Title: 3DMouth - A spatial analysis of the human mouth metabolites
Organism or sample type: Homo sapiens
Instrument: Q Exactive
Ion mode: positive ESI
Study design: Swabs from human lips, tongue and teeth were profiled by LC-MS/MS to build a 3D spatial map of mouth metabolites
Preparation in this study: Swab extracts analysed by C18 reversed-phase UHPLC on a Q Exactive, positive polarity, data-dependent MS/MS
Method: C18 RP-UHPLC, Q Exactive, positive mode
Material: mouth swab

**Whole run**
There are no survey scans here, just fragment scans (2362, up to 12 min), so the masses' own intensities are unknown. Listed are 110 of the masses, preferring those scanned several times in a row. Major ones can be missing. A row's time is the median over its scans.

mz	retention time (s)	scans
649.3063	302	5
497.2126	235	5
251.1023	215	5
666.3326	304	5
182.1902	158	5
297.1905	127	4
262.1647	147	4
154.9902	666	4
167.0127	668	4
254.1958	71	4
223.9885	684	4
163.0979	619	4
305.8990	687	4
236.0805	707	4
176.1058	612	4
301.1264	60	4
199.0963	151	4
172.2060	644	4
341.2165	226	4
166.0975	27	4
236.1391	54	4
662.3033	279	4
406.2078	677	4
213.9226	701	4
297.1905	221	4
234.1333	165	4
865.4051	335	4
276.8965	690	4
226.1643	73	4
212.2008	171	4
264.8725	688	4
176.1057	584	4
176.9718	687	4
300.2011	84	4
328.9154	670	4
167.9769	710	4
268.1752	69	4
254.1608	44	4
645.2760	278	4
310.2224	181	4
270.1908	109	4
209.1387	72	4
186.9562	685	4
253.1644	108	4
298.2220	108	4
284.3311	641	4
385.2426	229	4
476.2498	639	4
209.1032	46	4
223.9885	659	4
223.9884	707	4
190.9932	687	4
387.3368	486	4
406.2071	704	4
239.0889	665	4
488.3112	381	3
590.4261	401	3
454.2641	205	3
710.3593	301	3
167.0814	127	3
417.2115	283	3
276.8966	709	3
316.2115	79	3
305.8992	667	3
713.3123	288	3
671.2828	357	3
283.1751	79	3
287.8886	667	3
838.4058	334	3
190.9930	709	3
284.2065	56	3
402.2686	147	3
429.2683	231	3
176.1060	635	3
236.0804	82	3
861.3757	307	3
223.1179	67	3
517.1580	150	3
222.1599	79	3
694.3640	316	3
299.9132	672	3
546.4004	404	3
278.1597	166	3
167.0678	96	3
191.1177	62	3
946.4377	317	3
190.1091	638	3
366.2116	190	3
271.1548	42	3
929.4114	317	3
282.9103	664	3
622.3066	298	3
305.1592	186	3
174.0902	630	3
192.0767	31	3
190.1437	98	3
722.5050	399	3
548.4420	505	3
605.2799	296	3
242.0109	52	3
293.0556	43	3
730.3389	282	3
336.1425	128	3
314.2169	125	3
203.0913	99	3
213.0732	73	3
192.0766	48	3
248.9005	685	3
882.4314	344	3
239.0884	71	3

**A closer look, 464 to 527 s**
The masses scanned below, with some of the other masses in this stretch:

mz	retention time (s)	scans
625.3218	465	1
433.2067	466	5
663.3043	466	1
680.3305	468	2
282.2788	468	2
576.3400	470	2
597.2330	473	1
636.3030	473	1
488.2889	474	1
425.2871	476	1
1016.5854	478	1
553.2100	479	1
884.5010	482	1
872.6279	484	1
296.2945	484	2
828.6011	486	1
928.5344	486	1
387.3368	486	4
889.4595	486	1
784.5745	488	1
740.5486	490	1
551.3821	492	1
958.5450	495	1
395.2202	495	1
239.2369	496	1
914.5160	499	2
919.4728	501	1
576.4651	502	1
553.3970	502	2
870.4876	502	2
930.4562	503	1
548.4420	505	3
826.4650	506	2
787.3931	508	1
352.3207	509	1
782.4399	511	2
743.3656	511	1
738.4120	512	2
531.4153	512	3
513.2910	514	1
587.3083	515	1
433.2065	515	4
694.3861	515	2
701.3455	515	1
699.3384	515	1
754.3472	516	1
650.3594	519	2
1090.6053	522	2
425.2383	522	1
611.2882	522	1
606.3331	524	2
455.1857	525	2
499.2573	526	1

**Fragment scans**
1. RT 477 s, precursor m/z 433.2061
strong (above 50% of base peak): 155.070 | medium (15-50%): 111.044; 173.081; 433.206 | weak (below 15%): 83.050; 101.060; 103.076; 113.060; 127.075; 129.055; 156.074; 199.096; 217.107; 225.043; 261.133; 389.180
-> [M+H]+ of C20H32O10; best candidate, uncertain: 1,4,7,14,17,20-hexaoxacyclohexacosane-8,13,21,26-tetrone, O=C1CCCCC(=O)OCCOCCOC(=O)CCCCC(=O)OCCOCCO1. (p = 0.67). Likely class: Carboxylic acids and derivatives.
Fragment ions:
- 83.050 C5H7O+
- 111.044 C6H7O2+
- 127.075 C7H11O2+
- 173.081 C8H13O4+
- 217.107 C10H17O5+
- 389.180 C18H29O9+ (C2H4O lost)
- 433.206 C20H33O10+ precursor
Ranked candidates for C20H32O10 [M+H]+:
- 1,4,7,14,17,20-hexaoxacyclohexacosane-8,13,21,26-tetrone, O=C1CCCCC(=O)OCCOCCOC(=O)CCCCC(=O)OCCOCCO1, p=0.67
- something else, p=0.33

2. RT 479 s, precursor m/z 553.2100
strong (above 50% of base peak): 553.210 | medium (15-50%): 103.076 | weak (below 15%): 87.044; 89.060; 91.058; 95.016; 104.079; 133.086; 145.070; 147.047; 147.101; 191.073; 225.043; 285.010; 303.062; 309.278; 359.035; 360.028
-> Low-mass fragments fit 89.060 C4H9O2+, 87.044 C4H7O2+. Commonly read as 89.060 (polyethylene glycol unit), though other structures fit. No confident formula. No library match.

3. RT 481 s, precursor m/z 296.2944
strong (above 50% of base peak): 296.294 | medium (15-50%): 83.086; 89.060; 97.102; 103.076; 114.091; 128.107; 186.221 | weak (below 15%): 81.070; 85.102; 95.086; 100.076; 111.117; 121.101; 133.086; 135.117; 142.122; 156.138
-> Likely formula C19H37NO ([M+H]+, ion C19H38NO+). (p = 0.83).
Fragment ions:
- 81.070 C6H9+
- 83.086 C6H11+
- 85.102 C6H13+
- 95.086 C7H11+
- 97.102 C7H13+
- 100.076 C5H10NO+
- 111.117 C8H15+
- 114.091 C6H12NO+
- 121.101 C9H13+
- 128.107 C7H14NO+
- 135.117 C10H15+
- 142.122 C8H16NO+
- 156.138 C9H18NO+
- 186.221 C12H28N+
- 296.294 C19H38NO+ precursor

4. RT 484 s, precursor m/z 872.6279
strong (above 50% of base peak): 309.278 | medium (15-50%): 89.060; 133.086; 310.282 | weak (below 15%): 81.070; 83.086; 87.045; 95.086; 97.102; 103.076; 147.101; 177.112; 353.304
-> Likely formula C44H86O15 ([M+NH4]+, ion C44H90NO15+). (p = 0.83).
Fragment ions:
- 89.060 C4H9O2+
- 103.076 C5H11O2+
- 177.112 C8H17O4+
- 309.278 C20H37O2+
Ranked candidates for C44H86O15 [M+NH4]+:
- CCCCCCCCC=CCCCCCCCC(=O)OCCOCCOCCOCCOCCOCCOCCOCCOCCOCCOCCOCCOCCO (in silico), p=0.21
- something else, p=0.79

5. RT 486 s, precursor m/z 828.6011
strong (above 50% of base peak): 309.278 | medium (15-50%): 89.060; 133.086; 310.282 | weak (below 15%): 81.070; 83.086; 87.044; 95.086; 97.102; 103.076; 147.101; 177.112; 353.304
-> Tentatively CCCCCCCCC=CCCCCCCCC(=O)OCCOCCOCCOCCOCCOCCOCCOCCOCCOCCOCCOCCO or a related isomer (C42H82O14, [M+NH4]+). (p = 0.68).
Fragment ions:
- 89.060 C4H9O2+
- 103.076 C5H11O2+
- 309.278 C20H37O2+

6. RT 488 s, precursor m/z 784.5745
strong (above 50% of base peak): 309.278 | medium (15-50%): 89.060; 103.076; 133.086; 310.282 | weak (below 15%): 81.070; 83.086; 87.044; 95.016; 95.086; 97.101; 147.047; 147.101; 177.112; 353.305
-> Likely formula C40H78O13 ([M+NH4]+, ion C40H82NO13+). (p = 0.80).
Fragment ions:
- 89.060 C4H9O2+
- 103.076 C5H11O2+
- 147.101 C7H15O3+
- 309.278 C20H37O2+
Ranked candidates for C40H78O13 [M+NH4]+:
- CCCCCCCCC=CCCCCCCCC(=O)OCCOCCOCCOCCOCCOCCOCCOCCOCCOCCOCCO (in silico), p=0.11
- something else, p=0.89

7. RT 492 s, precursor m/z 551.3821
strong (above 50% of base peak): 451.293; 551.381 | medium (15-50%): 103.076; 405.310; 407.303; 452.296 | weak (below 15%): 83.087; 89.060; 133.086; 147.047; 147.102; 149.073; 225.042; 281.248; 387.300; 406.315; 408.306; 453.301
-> Tentative composition C32H52N2NaO4+. Another ion of the same compound would help confirm this. (p = 0.72).
Fragment ions:
- 83.087 C6H11+
- 103.076 C5H11O2+
- 147.102 C7H15O3+
- 149.073 C8H9N2O+
- 406.315 C28H40NO+
- 451.293 C26H40N2NaO3+
- 551.381 C32H52N2NaO4+ precursor

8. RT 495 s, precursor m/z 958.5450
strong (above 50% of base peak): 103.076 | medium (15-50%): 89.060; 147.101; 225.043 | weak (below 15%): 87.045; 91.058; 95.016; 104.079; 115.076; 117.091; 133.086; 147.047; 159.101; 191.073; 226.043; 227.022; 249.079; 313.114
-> Low-mass fragments fit 89.060 C4H9O2+, 87.045 C4H7O2+. Commonly read as 89.060 (polyethylene glycol unit), though other structures fit. No confident formula. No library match.

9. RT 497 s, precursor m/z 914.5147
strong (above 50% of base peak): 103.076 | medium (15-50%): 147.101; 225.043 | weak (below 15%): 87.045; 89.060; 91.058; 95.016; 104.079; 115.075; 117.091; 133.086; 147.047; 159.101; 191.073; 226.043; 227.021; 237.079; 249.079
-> Low-mass fragments fit 89.060 C4H9O2+, 87.045 C4H7O2+. No confident formula. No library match.

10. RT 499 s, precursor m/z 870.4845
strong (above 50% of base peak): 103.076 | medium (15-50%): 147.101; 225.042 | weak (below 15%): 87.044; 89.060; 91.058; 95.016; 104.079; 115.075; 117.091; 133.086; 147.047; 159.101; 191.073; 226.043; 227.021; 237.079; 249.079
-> Low-mass fragments fit 89.060 C4H9O2+, 87.044 C4H7O2+. No confident formula. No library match.

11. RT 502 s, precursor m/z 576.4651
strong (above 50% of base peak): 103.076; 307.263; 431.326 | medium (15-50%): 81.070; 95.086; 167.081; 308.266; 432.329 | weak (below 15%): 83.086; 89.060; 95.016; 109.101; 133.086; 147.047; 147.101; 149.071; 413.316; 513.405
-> Low-mass fragments fit 89.060 C4H9O2+, 83.086 C6H11+. No confident formula. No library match.

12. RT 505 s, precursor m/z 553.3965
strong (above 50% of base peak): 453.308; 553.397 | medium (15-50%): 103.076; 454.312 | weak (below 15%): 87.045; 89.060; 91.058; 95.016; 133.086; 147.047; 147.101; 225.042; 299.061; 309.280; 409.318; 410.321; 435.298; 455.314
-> Likely formula C32H54N2O4 ([M+Na]+, ion C32H54N2NaO4+). Another ion of the same compound would help confirm this. (p = 0.83).
Fragment ions:
- 103.076 C5H11O2+
- 147.101 C7H15O3+
- 453.308 C26H42N2NaO3+
- 553.397 C32H54N2NaO4+ precursor

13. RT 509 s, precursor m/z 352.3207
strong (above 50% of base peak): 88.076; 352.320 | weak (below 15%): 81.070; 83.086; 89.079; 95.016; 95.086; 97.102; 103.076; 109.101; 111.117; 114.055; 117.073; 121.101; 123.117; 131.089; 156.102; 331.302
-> Tentatively 1-morpholin-4-yloctadec-9-en-1-one, CCCCCCCCC=CCCCCCCCC(=O)N1CCOCC1 or a related isomer (C22H41NO2, [M+H]+). (p = 0.53).
Fragment ions:
- 81.070 C6H9+
- 83.086 C6H11+
- 88.076 C4H10NO+
- 95.086 C7H11+
- 97.102 C7H13+
- 103.076 C5H11O2+
- 109.101 C8H13+
- 114.055 C5H8NO2+
- 352.320 C22H42NO2+ precursor

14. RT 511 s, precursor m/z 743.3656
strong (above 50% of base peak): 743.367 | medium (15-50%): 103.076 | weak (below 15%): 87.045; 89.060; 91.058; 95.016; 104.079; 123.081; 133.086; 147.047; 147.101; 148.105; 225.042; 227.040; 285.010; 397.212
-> Low-mass fragments fit 89.060 C4H9O2+, 87.045 C4H7O2+. Commonly read as 89.060 (polyethylene glycol unit), though other structures fit. No confident formula. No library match.

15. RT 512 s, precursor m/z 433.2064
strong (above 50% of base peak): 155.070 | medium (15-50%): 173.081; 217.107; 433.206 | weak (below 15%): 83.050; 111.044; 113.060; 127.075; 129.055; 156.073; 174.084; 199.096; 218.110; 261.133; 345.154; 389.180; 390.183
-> [M+H]+ of C20H32O10; best candidate, uncertain: 1,4,7,14,17,20-hexaoxacyclohexacosane-8,13,21,26-tetrone, O=C1CCCCC(=O)OCCOCCOC(=O)CCCCC(=O)OCCOCCO1. (p = 0.67). Likely class: Carboxylic acids and derivatives.
Fragment ions:
- 83.050 C5H7O+
- 111.044 C6H7O2+
- 127.075 C7H11O2+
- 129.055 C6H9O3+
- 173.081 C8H13O4+
- 217.107 C10H17O5+
- 389.180 C18H29O9+ (C2H4O lost)
- 433.206 C20H33O10+ precursor
Ranked candidates for C20H32O10 [M+H]+:
- 1,4,7,14,17,20-hexaoxacyclohexacosane-8,13,21,26-tetrone, O=C1CCCCC(=O)OCCOCCOC(=O)CCCCC(=O)OCCOCCO1, p=0.67
- something else, p=0.33

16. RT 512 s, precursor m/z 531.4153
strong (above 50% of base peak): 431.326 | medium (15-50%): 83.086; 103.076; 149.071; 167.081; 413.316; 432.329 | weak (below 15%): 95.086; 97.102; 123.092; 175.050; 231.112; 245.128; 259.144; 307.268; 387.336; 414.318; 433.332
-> Likely formula C32H54N2O4 ([M+H]+, ion C32H55N2O4+). (p = 0.89).
Fragment ions:
- 83.086 C6H11+
- 97.102 C7H13+
- 103.076 C5H11O2+
- 123.092 C7H11N2+
- 149.071 C8H9N2O+
- 167.081 C8H11N2O2+
- 175.050 C9H7N2O2+
- 231.112 C13H15N2O2+
- 245.128 C14H17N2O2+
- 259.144 C15H19N2O2+
- 387.336 C25H43N2O+
- 413.316 C26H41N2O2+
- 431.326 C26H43N2O3+

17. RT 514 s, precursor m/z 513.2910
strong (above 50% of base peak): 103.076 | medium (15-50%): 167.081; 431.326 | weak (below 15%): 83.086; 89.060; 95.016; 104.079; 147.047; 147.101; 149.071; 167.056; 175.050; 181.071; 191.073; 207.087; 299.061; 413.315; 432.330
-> Low-mass fragments fit 89.060 C4H9O2+, 83.086 C6H11+. No confident formula. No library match.

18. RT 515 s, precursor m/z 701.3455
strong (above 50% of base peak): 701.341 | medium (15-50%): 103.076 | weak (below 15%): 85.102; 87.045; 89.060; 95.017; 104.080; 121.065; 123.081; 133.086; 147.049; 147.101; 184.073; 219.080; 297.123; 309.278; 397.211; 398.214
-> Low-mass fragments fit 89.060 C4H9O2+, 87.045 C4H7O2+, 85.102 C6H13+. Commonly read as 89.060 (polyethylene glycol unit), though other structures fit. No confident formula. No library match.

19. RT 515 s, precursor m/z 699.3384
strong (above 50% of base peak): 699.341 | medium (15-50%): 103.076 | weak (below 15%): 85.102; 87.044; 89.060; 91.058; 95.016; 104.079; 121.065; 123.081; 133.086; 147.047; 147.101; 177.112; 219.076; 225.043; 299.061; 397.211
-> Low-mass fragments fit 89.060 C4H9O2+, 87.044 C4H7O2+. Commonly read as 89.060 (polyethylene glycol unit), though other structures fit. No confident formula. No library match.

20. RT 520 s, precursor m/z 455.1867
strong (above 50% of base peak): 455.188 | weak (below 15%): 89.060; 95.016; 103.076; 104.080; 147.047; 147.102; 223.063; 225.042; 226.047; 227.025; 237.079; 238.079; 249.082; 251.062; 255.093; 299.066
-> [M+Na]+ of C20H32O10; best candidate, uncertain: 1,4,7,14,17,20-hexaoxacyclohexacosane-8,13,21,26-tetrone, O=C1CCCCC(=O)OCCOCCOC(=O)CCCCC(=O)OCCOCCO1. (p = 0.61). Likely class: Carboxylic acids and derivatives. Another ion of the same compound would help confirm this.
Fragment ions:
- 89.060 C4H9O2+
- 103.076 C5H11O2+
- 147.102 C7H15O3+
- 225.042 C10H9O6+
- 237.079 C12H13O5+
- 455.188 C20H32NaO10+ precursor

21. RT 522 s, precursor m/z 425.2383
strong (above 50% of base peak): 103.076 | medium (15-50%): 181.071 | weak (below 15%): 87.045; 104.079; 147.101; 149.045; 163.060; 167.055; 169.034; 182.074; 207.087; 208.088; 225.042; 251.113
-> Candidate ion formulas, none certain: C19H37O10+ 0.51. Top candidate: [M+H]+ of C19H36O10. If C19H37O10+: fragments: 207.087 C8H15O6+, 181.071 C6H13O6+, 167.055 C5H11O6+, 163.060 C6H11O5+, 147.101 C7H15O3+, 103.076 C5H11O2+. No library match.

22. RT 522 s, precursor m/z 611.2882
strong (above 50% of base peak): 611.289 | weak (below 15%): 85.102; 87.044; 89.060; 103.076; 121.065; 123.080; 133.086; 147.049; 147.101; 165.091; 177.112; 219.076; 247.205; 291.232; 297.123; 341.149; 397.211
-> Low-mass fragments fit 89.060 C4H9O2+, 87.044 C4H7O2+, 85.102 C6H13+. Commonly read as 89.060 (polyethylene glycol unit), though other structures fit. No confident formula. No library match.

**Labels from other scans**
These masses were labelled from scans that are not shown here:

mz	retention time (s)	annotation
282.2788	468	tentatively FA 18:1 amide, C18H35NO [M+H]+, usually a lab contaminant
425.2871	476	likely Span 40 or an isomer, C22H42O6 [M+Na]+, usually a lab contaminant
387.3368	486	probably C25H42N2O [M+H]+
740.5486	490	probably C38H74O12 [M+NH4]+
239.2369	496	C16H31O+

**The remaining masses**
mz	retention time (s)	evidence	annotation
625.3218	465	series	likely a PEG-type polymer or detergent, in a series with steps of C2H4O
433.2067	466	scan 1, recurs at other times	tentatively 1,4,7,14,17,20-hexaoxacyclohexacosane-8,13,21,26-tetrone, C20H32O10 [M+H]+, usually a lab contaminant (perhaps background, or a peak's tail)
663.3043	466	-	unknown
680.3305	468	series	likely a PEG-type polymer or detergent, in a series with steps of C2H4O
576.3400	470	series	likely a PEG-type polymer or detergent, in a series with steps of C2H4O
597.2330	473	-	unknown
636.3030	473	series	likely a PEG-type polymer or detergent, in a series with steps of C2H4O
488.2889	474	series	likely a PEG-type polymer or detergent, in a series with steps of C2H4O
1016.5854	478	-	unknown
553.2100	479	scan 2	unknown
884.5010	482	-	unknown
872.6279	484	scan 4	probably C44H86O15 [M+NH4]+
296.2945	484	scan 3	probably C19H37NO [M+H]+
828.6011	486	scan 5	tentatively CCCCCCCCC=CCCCCCCCC(=O)OCCOCCOCCOCCOCCOCCOCCOCCOCCOCCOCCOCCO or an isomer, C42H82O14 [M+NH4]+, usually a lab contaminant
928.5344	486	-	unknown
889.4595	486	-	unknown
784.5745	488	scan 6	probably C40H78O13 [M+NH4]+
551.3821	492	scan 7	tentatively C32H52N2NaO4+
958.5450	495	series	likely a PEG-type polymer or detergent, in a series with steps of C2H4O
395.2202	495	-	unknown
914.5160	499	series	likely a PEG-type polymer or detergent, in a series with steps of C2H4O
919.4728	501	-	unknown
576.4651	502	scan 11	unknown
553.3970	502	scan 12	probably C32H54N2O4 [M+Na]+
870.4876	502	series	likely a PEG-type polymer or detergent, in a series with steps of C2H4O
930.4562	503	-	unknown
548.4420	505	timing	probably [M+NH4]+ of the molecule that gives 553.3970 (C32H54N2O4)
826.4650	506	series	likely a PEG-type polymer or detergent, in a series with steps of C2H4O
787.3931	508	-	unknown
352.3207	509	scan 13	tentatively 1-morpholin-4-yloctadec-9-en-1-one or an isomer, C22H41NO2 [M+H]+, usually a lab contaminant
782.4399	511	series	likely a PEG-type polymer or detergent, in a series with steps of C2H4O
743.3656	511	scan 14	unknown
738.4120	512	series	likely a PEG-type polymer or detergent, in a series with steps of C2H4O
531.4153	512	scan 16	probably C32H54N2O4 [M+H]+
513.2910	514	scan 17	unknown
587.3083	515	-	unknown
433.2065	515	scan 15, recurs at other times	tentatively 1,4,7,14,17,20-hexaoxacyclohexacosane-8,13,21,26-tetrone, C20H32O10 [M+H]+, usually a lab contaminant (perhaps background, or a peak's tail)
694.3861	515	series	likely a PEG-type polymer or detergent, in a series with steps of C2H4O
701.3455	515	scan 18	unknown
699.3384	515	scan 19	unknown
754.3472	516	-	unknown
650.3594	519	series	likely a PEG-type polymer or detergent, in a series with steps of C2H4O
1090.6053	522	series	likely a PEG-type polymer or detergent, in a series with steps of C2H4O
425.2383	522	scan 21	unknown
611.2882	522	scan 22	unknown
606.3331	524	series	likely a PEG-type polymer or detergent, in a series with steps of C2H4O
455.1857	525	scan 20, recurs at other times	tentatively 1,4,7,14,17,20-hexaoxacyclohexacosane-8,13,21,26-tetrone, C20H32O10 [M+Na]+, usually a lab contaminant (perhaps background, or a peak's tail)
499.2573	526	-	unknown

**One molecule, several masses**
- At 502 s, 2 masses probably come from one molecule, C32H54N2O4: 553.3970 [M+Na]+ and 548.4420 [M+NH4]+.